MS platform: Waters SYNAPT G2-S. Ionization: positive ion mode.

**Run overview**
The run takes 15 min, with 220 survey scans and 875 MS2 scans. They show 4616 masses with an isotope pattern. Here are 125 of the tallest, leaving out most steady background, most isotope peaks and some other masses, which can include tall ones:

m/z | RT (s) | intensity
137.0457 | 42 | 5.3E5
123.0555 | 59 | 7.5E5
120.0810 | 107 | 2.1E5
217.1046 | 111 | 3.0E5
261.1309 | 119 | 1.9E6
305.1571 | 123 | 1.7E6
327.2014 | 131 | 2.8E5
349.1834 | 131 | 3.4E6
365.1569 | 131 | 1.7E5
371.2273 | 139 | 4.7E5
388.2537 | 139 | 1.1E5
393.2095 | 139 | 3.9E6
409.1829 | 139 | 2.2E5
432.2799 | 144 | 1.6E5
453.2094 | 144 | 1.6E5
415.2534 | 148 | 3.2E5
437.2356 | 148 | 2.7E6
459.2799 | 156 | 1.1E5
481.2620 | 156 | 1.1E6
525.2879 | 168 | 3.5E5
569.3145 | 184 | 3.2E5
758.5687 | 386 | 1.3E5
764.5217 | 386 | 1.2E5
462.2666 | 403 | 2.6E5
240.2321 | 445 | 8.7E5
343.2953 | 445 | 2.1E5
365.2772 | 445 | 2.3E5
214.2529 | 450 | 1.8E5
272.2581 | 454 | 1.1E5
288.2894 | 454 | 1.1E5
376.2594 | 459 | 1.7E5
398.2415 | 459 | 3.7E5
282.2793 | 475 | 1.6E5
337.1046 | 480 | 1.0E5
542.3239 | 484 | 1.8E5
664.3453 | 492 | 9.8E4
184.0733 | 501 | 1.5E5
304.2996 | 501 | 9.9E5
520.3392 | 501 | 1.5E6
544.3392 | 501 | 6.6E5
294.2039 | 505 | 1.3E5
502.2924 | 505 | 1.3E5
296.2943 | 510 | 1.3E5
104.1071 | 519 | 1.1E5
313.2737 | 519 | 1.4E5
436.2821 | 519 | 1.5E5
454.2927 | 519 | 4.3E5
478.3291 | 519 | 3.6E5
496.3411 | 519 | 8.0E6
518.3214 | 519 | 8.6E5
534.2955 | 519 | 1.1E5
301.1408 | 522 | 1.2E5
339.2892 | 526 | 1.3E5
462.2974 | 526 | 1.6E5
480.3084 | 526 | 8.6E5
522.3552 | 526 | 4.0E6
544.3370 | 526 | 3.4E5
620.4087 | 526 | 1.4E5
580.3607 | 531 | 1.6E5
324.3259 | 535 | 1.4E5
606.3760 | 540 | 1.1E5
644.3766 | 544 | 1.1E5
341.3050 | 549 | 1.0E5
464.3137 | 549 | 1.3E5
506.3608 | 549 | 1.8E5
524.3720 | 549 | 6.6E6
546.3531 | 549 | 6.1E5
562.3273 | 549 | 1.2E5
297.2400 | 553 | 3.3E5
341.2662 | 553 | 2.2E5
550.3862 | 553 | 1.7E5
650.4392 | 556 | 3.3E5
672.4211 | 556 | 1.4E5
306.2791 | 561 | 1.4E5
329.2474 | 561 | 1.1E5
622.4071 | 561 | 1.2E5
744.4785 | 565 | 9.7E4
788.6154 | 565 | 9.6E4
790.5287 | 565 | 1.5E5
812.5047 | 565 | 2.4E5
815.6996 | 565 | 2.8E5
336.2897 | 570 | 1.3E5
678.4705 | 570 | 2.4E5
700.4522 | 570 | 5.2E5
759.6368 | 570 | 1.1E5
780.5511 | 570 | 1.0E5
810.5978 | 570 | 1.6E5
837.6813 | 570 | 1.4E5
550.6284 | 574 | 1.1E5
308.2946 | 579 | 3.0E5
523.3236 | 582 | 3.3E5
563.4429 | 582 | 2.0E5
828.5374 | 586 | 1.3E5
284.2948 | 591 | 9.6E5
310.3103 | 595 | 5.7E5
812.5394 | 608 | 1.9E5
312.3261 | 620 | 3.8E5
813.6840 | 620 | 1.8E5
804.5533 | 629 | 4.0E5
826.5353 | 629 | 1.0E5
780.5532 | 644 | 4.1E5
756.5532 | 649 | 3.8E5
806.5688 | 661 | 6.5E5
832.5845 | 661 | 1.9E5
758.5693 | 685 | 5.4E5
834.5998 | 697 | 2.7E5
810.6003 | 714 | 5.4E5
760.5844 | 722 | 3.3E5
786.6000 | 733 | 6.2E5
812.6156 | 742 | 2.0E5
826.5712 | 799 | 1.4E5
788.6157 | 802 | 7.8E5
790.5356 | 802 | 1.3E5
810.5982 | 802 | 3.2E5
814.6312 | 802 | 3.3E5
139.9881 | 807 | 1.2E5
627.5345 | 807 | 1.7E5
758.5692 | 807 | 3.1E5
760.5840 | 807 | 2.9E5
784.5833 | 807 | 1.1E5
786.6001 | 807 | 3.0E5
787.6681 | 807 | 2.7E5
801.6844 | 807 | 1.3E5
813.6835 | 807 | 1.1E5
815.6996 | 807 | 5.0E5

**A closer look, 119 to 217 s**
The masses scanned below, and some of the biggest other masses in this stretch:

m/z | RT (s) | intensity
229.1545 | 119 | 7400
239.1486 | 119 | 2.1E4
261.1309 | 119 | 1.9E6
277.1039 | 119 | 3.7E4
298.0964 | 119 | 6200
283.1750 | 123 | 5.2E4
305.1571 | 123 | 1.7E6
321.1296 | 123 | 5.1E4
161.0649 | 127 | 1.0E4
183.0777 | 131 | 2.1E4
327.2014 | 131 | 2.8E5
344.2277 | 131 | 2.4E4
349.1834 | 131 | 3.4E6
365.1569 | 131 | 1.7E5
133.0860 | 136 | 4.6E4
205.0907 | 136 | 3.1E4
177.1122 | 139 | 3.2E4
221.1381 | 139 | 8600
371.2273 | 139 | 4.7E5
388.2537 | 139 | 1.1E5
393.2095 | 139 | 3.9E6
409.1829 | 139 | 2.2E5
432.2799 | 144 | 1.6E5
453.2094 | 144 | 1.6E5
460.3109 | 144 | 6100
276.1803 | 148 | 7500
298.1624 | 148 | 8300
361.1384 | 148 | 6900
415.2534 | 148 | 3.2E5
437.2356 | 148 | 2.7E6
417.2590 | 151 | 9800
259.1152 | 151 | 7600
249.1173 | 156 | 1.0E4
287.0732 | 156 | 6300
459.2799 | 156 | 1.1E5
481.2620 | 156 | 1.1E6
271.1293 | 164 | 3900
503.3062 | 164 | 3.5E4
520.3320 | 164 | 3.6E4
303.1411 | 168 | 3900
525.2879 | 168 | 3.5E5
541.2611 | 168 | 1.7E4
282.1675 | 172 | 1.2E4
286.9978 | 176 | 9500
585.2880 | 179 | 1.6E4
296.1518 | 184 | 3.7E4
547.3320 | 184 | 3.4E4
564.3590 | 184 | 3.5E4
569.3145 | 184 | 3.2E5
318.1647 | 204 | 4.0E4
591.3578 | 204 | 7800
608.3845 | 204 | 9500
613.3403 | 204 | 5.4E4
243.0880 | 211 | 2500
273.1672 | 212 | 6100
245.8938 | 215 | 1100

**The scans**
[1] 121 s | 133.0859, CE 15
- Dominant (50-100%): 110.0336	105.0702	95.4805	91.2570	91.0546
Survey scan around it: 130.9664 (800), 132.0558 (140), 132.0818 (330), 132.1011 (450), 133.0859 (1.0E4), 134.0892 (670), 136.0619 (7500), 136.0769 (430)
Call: Tentative composition C6H13O3+. Some main peaks are unassigned, so the spectrum may be mixed.

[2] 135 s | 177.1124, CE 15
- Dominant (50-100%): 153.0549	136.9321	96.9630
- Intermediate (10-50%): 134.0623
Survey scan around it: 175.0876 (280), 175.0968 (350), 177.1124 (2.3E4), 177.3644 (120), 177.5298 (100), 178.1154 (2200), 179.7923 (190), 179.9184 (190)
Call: Tentative composition C8H17O4+. This scan alone may not settle the call. Some main peaks are unassigned, so the spectrum may be mixed.

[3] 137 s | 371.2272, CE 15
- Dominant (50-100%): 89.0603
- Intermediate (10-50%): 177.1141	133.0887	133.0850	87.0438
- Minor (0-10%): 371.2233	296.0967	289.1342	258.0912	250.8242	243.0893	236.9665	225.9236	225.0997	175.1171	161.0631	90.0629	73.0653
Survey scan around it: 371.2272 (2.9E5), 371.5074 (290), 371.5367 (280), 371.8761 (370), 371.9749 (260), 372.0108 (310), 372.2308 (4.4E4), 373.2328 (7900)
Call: Tentative composition C16H35O9+.
Annotated peaks:
89.0603: C4H9O2+
87.0438: C4H7O2+
73.0653: C4H9O+

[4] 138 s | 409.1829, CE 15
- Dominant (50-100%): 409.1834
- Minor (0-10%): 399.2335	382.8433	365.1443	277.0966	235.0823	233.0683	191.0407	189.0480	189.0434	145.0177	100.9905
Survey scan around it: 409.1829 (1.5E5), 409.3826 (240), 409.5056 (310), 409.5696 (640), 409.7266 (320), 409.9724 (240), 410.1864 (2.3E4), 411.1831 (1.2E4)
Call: Comes out with scan 3, and together they fit one molecule, C16H34O9, as [M+H]+ there and [M+K]+ here. The ion is then C16H34KO9+.

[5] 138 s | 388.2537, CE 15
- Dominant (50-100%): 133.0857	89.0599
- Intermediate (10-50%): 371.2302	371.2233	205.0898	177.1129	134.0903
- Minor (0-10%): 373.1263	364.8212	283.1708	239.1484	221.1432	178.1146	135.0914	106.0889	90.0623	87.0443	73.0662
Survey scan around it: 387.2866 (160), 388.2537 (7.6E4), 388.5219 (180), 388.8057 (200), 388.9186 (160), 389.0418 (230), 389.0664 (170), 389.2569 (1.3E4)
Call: Elutes with scan 3, and the two masses fit one molecule, C16H34O9, as [M+H]+ there and [M+NH4]+ here. Likely Octaethylene glycol, OCCOCCOCCOCCOCCOCCOCCOCCO (C16H34O9, [M+NH4]+).
Annotated peaks:
239.1484: C10H23O6+ (piece *OCCOCCOCCOCCOCCO)
177.1129: C8H17O4+ (piece *CCOCCOCCOCCO)
133.0857: C6H13O3+ (piece *CCOCCOCCO)
89.0599: C4H9O2+ (piece *CCOCCO)
87.0443: C4H7O2+
Structure candidates for C16H34O9 [M+NH4]+, most likely first:
Octaethylene glycol, OCCOCCOCCOCCOCCOCCOCCOCCO (88%)
none of these (12%)

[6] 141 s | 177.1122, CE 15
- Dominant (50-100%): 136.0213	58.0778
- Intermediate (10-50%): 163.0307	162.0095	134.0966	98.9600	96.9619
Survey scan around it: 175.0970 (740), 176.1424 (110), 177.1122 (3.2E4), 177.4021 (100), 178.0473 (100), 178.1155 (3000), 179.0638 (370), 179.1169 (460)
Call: Comes out with scan 5, whose fragments include this mass, so it may be a piece formed before the scan. From this scan alone: Likely formula C8H16O4 ([M+H]+, ion C8H17O4+). Some main peaks are unassigned, so the spectrum may be mixed.

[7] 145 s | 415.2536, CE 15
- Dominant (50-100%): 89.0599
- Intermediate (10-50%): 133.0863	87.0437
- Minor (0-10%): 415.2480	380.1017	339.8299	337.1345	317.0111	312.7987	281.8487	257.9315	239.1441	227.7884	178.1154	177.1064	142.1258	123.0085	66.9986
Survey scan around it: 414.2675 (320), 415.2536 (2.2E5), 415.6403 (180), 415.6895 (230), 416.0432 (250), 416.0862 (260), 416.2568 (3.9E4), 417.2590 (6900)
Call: Likely Nonaethylene glycol, OCCOCCOCCOCCOCCOCCOCCOCCOCCO (C18H38O10, [M+H]+).
Annotated peaks:
133.0863: C6H13O3+ (piece *CCOCCOCCO)
89.0599: C4H9O2+ (piece *CCOCCO)
87.0437: C4H7O2+
Structure candidates for C18H38O10 [M+H]+, most likely first:
Nonaethylene glycol, OCCOCCOCCOCCOCCOCCOCCOCCOCCO (81%)
none of these (19%)

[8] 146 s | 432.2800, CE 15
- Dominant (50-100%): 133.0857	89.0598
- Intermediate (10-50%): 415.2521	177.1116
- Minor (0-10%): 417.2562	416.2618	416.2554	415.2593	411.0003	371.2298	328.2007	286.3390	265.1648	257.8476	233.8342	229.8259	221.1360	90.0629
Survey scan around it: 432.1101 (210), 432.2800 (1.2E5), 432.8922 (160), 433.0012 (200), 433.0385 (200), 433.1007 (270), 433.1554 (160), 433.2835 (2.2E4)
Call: Comes out with scan 7, and the two masses fit one molecule, C18H38O10, as [M+H]+ there and [M+NH4]+ here. The ion is then C18H42NO10+.
Annotated peaks:
177.1116: C8H17O4+
133.0857: C6H13O3+
89.0598: C4H9O2+

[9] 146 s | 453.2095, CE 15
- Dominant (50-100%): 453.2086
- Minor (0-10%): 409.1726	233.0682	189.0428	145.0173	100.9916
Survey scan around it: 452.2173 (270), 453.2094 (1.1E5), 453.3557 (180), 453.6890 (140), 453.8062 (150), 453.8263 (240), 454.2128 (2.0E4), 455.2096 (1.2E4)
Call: Elutes with scan 7, and together they fit one molecule, C18H38O10, as [M+H]+ there and [M+K]+ here. The ion is then C18H38KO10+.

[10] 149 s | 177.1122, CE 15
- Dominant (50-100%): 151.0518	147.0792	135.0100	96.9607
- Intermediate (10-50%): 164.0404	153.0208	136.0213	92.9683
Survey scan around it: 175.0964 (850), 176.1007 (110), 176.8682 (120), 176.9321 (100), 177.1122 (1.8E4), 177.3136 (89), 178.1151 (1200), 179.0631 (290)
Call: Comes out with scan 5, whose fragments include this mass, so it may be a piece formed before the scan. Going by this scan only: Tentative composition C8H17O4+. Some main peaks are unassigned, so the spectrum may be mixed.

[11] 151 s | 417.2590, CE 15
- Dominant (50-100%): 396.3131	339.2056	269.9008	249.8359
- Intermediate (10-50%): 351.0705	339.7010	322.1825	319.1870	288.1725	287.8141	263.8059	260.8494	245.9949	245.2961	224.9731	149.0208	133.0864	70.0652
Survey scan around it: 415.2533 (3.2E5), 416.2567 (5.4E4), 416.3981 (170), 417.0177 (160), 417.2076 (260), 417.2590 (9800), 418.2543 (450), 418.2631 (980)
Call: No confident match or formula.

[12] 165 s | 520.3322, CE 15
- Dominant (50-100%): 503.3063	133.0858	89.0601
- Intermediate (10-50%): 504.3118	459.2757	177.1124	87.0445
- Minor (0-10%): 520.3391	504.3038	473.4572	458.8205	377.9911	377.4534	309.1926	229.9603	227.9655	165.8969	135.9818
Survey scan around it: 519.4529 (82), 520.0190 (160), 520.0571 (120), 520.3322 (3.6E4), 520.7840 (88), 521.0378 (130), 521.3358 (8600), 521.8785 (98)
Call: Likely undecaethylene glycol, OCCOCCOCCOCCOCCOCCOCCOCCOCCOCCOCCO (C22H46O12, [M+NH4]+).
Annotated peaks:
520.3391: C22H50NO12+ precursor
503.3063: C22H47O12+ (NH3 lost)
177.1124: C8H17O4+ (piece *CCOCCOCCOCCO)
133.0858: C6H13O3+ (piece *CCOCCOCCO)
89.0601: C4H9O2+ (piece *CCOCCO)
87.0445: C4H7O2+
Structure candidates for C22H46O12 [M+NH4]+, most likely first:
undecaethylene glycol, OCCOCCOCCOCCOCCOCCOCCOCCOCCOCCOCCO (85%)
none of these (15%)

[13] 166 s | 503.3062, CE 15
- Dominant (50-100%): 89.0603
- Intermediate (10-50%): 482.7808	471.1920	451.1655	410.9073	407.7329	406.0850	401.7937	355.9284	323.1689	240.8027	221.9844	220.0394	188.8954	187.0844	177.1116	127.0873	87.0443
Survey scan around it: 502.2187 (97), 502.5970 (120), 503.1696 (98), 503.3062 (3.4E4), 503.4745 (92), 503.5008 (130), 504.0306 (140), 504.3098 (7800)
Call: Elutes with scan 12, and together they fit one molecule, C22H46O12, as [M+NH4]+ there and [M+H]+ here. Likely undecaethylene glycol, OCCOCCOCCOCCOCCOCCOCCOCCOCCOCCOCCO (C22H46O12, [M+H]+). Some main peaks are unassigned, so the spectrum may be mixed.

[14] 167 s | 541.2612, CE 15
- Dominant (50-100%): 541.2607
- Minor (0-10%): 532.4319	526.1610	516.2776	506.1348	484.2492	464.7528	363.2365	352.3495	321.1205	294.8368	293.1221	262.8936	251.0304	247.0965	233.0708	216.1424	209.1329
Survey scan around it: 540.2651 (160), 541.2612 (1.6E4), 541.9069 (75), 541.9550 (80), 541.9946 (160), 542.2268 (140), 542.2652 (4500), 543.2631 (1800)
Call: Tentative composition C22H46KO12+. Another ion of the same compound would help confirm this.

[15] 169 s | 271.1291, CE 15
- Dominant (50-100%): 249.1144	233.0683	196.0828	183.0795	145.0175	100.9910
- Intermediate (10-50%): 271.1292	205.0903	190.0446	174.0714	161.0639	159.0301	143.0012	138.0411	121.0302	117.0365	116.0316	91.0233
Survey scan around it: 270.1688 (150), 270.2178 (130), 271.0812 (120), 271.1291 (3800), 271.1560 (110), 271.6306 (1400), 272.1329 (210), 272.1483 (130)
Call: Unknown.

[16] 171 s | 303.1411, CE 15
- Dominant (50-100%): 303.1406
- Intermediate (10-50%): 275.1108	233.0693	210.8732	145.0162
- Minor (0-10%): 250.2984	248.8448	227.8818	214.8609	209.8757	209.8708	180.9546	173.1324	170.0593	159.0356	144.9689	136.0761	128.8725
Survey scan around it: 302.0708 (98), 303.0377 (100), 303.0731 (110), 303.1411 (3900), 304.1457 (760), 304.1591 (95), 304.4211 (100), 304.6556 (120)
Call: Precursor loses C2H4 to 275.1108.

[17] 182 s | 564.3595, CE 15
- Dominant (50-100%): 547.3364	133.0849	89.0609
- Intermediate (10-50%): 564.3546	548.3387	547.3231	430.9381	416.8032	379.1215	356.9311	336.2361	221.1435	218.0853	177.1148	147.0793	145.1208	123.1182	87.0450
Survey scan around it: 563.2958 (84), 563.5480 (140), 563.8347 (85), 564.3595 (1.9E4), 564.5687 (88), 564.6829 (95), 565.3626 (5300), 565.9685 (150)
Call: Tentative composition C24H54NO13+. Another ion of the same compound would help confirm this.

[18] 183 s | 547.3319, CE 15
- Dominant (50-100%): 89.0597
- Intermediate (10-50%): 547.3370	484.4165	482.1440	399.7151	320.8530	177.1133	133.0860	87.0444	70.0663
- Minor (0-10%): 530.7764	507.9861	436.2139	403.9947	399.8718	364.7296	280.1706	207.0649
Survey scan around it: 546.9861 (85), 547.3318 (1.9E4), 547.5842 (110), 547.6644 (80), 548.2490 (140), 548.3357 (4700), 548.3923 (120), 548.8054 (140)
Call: Comes out with scan 17, and the two masses fit one molecule, C24H50O13, as [M+NH4]+ there and [M+H]+ here. From this scan alone: Ranked ion formulas (unconfirmed): C25H47N4O9+ 0.28.

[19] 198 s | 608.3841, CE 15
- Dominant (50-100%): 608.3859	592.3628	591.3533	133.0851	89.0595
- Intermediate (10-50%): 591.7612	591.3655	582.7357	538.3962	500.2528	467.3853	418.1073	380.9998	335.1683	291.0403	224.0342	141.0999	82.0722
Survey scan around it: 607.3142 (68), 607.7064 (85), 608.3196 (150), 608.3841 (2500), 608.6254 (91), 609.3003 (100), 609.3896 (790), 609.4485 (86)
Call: Likely HO-PEG13-OH, OCCOCCOCCOCCOCCOCCOCCOCCOCCOCCOCCOCCOCCO (C26H54O14, [M+NH4]+).

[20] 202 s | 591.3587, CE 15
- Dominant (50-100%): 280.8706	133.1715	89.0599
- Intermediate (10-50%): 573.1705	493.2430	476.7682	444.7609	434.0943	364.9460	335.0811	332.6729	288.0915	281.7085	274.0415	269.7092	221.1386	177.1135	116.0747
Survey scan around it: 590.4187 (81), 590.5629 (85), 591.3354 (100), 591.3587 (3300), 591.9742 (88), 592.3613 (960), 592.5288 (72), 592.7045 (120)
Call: Comes out with scan 19, and together they fit one molecule, C26H54O14, as [M+NH4]+ there and [M+H]+ here. [M+H]+ of C26H54O14; best candidate, uncertain: HO-PEG13-OH, OCCOCCOCCOCCOCCOCCOCCOCCOCCOCCOCCOCCOCCO. Some main peaks are unassigned, so the spectrum may be mixed.

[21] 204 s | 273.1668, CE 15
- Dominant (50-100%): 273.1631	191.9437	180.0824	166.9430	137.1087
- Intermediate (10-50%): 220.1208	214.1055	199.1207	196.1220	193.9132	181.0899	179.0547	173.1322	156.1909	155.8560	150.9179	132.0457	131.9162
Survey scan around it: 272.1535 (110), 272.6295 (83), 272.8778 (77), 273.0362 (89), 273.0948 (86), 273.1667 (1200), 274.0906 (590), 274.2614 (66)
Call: Not annotated. The spectrum may be mixed.

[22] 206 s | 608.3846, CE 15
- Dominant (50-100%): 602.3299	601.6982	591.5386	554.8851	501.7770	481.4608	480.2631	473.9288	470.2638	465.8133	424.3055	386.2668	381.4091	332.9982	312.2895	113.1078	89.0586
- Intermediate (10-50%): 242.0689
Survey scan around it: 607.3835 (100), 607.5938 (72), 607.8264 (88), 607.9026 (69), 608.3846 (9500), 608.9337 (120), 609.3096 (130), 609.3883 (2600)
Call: Tentative composition C26H58NO14+. This scan alone may not settle the call. Some main peaks are unassigned, so the spectrum may be mixed.

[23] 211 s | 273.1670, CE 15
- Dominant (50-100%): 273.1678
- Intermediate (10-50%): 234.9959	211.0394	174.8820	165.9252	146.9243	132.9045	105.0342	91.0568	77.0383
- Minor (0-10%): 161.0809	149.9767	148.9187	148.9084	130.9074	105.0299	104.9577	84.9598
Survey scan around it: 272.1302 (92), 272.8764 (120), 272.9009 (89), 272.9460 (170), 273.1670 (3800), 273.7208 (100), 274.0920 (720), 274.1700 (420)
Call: No confident match or formula.

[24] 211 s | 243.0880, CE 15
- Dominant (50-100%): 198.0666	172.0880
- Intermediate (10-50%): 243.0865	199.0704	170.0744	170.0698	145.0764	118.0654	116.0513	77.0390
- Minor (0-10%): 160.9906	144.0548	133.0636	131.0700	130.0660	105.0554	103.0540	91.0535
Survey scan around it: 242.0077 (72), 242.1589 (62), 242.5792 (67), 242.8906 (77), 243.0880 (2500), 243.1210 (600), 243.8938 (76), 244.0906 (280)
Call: Likely lumichrome, Cc1cc2nc3[nH]c(=O)[nH]c(=O)c3nc2cc1C (C12H10N4O2, [M+H]+). Class: Pteridines and derivatives.
Annotated peaks:
243.0865: C12H11N4O2+ precursor
198.0666: C11H8N3O+ (CH3NO lost)
172.0880: C10H10N3+ (C2HNO2 lost)
145.0764: C9H9N2+ (C3H2N2O2 lost)
144.0548: C8H6N3+ (C4H5NO2 lost)
130.0660: C9H8N+ (C3H3N3O2 lost)
118.0654: C8H8N+ (C4H3N3O2 lost)
103.0540: C8H7+ (C4H4N4O2 lost)
91.0535: C7H7+ (C5H4N4O2 lost)
77.0390: C6H5+ phenyl
Structure candidates for C12H10N4O2 [M+H]+, most likely first:
lumichrome, Cc1cc2nc3[nH]c(=O)[nH]c(=O)c3nc2cc1C (81%)
8,9-dimethyl-1H-pyrimido[5,4-c]cinnoline-2,4-dione, Cc1cc2nnc3c(=O)[nH]c(=O)[nH]c3c2cc1C (4%)
6,9-dimethyl-1H-benzo[g]pteridine-2,4-dione, Cc1ccc(C)c2nc3c(=O)[nH]c(=O)[nH]c3nc12 (3%)
none of these (12%)

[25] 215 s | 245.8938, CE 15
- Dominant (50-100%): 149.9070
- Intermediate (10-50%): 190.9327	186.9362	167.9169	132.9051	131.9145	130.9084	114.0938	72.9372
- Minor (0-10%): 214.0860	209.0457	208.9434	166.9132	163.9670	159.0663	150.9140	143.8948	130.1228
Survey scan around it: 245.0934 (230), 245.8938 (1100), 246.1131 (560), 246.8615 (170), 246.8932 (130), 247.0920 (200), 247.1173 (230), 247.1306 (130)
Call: Reads as inorganic or metal-containing ion. The spectrum may be mixed.

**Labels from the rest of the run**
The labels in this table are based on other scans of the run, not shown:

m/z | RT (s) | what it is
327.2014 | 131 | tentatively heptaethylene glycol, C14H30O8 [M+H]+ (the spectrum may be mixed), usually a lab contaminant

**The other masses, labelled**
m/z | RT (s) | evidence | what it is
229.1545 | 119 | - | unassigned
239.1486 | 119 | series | likely a PEG-type polymer or detergent, one of a series with steps of C2H4O
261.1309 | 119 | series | likely a PEG-type polymer or detergent, one of a series with steps of C2H4O
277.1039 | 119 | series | likely a PEG-type polymer or detergent, one of a series with steps of C2H4O
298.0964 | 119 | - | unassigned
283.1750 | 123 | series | likely a PEG-type polymer or detergent, one of a series with steps of C2H4O
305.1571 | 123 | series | likely a PEG-type polymer or detergent, one of a series with steps of C2H4O
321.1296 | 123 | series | likely a PEG-type polymer or detergent, one of a series with steps of C2H4O
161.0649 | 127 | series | likely a PEG-type polymer or detergent, one of a series with steps of C2H4O
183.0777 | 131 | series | likely a PEG-type polymer or detergent, one of a series with steps of C2H4O
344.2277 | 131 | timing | probably [M+NH4]+ of the molecule that gives 327.2014 (tentatively heptaethylene glycol), usually a lab contaminant
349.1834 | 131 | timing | probably [M+Na]+ of the molecule that gives 327.2014 (tentatively heptaethylene glycol), usually a lab contaminant
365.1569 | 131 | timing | probably [M+K]+ of the molecule that gives 327.2014 (tentatively heptaethylene glycol), usually a lab contaminant
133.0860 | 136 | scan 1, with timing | C6H13O3+, probably an in-source fragment of the molecule that gives 388.2537 (likely Octaethylene glycol), usually a lab contaminant
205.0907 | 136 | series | likely a PEG-type polymer or detergent, one of a series with steps of C2H4O
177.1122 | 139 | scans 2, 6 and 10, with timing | C8H17O4+, probably an in-source fragment of the molecule that gives 388.2537 (likely Octaethylene glycol), usually a lab contaminant
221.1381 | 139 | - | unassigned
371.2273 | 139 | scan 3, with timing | probably [M+H]+ of the molecule that gives 388.2537 (likely Octaethylene glycol), usually a lab contaminant
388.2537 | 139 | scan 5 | likely Octaethylene glycol, C16H34O9 [M+NH4]+, usually a lab contaminant
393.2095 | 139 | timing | probably [M+Na]+ of the molecule that gives 388.2537 (likely Octaethylene glycol), usually a lab contaminant
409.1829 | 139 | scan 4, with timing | probably [M+K]+ of the molecule that gives 388.2537 (likely Octaethylene glycol), usually a lab contaminant
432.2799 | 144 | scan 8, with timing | probably [M+NH4]+ of the molecule that gives 415.2534 (likely Nonaethylene glycol), usually a lab contaminant
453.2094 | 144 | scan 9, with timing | probably [M+K]+ of the molecule that gives 415.2534 (likely Nonaethylene glycol), usually a lab contaminant
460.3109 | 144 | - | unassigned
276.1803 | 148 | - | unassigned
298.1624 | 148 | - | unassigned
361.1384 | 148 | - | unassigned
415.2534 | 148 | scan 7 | likely Nonaethylene glycol, C18H38O10 [M+H]+, usually a lab contaminant
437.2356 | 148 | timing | probably [M+Na]+ of the molecule that gives 415.2534 (likely Nonaethylene glycol), usually a lab contaminant
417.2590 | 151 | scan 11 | unassigned
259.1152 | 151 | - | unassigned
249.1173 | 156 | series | likely a PEG-type polymer or detergent, one of a series with steps of C2H4O
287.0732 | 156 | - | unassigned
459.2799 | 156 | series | likely a PEG-type polymer or detergent, one of a series with steps of C2H4O
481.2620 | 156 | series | likely a PEG-type polymer or detergent, one of a series with steps of C2H4O
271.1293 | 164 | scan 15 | unassigned
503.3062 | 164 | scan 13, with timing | probably [M+H]+ of the molecule that gives 520.3320 (likely undecaethylene glycol), usually a lab contaminant
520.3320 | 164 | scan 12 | likely undecaethylene glycol, C22H46O12 [M+NH4]+, usually a lab contaminant
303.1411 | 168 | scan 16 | unassigned
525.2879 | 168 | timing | probably [M+Na]+ of the molecule that gives 541.2611 (tentatively C22H46O12)
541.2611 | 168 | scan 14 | tentatively C22H46KO12+, which with 525.2879 fits [M+K]+ of C22H46O12
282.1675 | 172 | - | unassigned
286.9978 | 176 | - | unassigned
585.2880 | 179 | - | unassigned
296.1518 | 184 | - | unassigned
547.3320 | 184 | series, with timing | probably [M+H]+ of the molecule that gives 564.3590 (tentatively C24H50O13)
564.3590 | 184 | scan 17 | tentatively C24H54NO13+, which with 547.3320 and 569.3145 fits [M+NH4]+ of C24H50O13
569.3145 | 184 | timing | probably [M+Na]+ of the molecule that gives 564.3590 (tentatively C24H50O13)
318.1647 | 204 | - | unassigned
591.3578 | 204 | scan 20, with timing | probably [M+H]+ of the molecule that gives 608.3845 (likely HO-PEG13-OH), usually a lab contaminant
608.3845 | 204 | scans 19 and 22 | likely HO-PEG13-OH, C26H54O14 [M+NH4]+, usually a lab contaminant
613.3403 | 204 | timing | probably [M+Na]+ of the molecule that gives 608.3845 (likely HO-PEG13-OH), usually a lab contaminant
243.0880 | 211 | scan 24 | likely lumichrome, C12H10N4O2 [M+H]+
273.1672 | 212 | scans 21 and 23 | unassigned
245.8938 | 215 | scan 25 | probably an inorganic or metal-containing ion

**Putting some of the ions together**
- At 131 s, 4 masses probably come from one molecule, tentatively heptaethylene glycol (C14H30O8), usually a lab contaminant: 327.2014 [M+H]+, 349.1834 [M+Na]+, 344.2277 [M+NH4]+ and 365.1569 [M+K]+.
- At 139 s, 6 masses probably come from one molecule, likely Octaethylene glycol (C16H34O9), usually a lab contaminant: 388.2537 [M+NH4]+, 371.2273 [M+H]+, 393.2095 [M+Na]+, 409.1829 [M+K]+, 133.0860 fragment and 177.1122 fragment.
- At 148 s, 4 masses probably come from one molecule, likely Nonaethylene glycol (C18H38O10), usually a lab contaminant: 415.2534 [M+H]+, 437.2356 [M+Na]+, 432.2799 [M+NH4]+ and 453.2094 [M+K]+.
- At 164 s, 2 masses probably come from one molecule, likely undecaethylene glycol (C22H46O12), usually a lab contaminant: 520.3320 [M+NH4]+ and 503.3062 [M+H]+.
- At 168 s, 2 masses probably come from one molecule, C22H46O12: 541.2611 [M+K]+ and 525.2879 [M+Na]+.
- At 184 s, 3 masses probably come from one molecule, C24H50O13: 564.3590 [M+NH4]+, 547.3320 [M+H]+ and 569.3145 [M+Na]+.
- At 204 s, 3 masses probably come from one molecule, likely HO-PEG13-OH (C26H54O14), usually a lab contaminant: 608.3845 [M+NH4]+, 591.3578 [M+H]+ and 613.3403 [M+Na]+.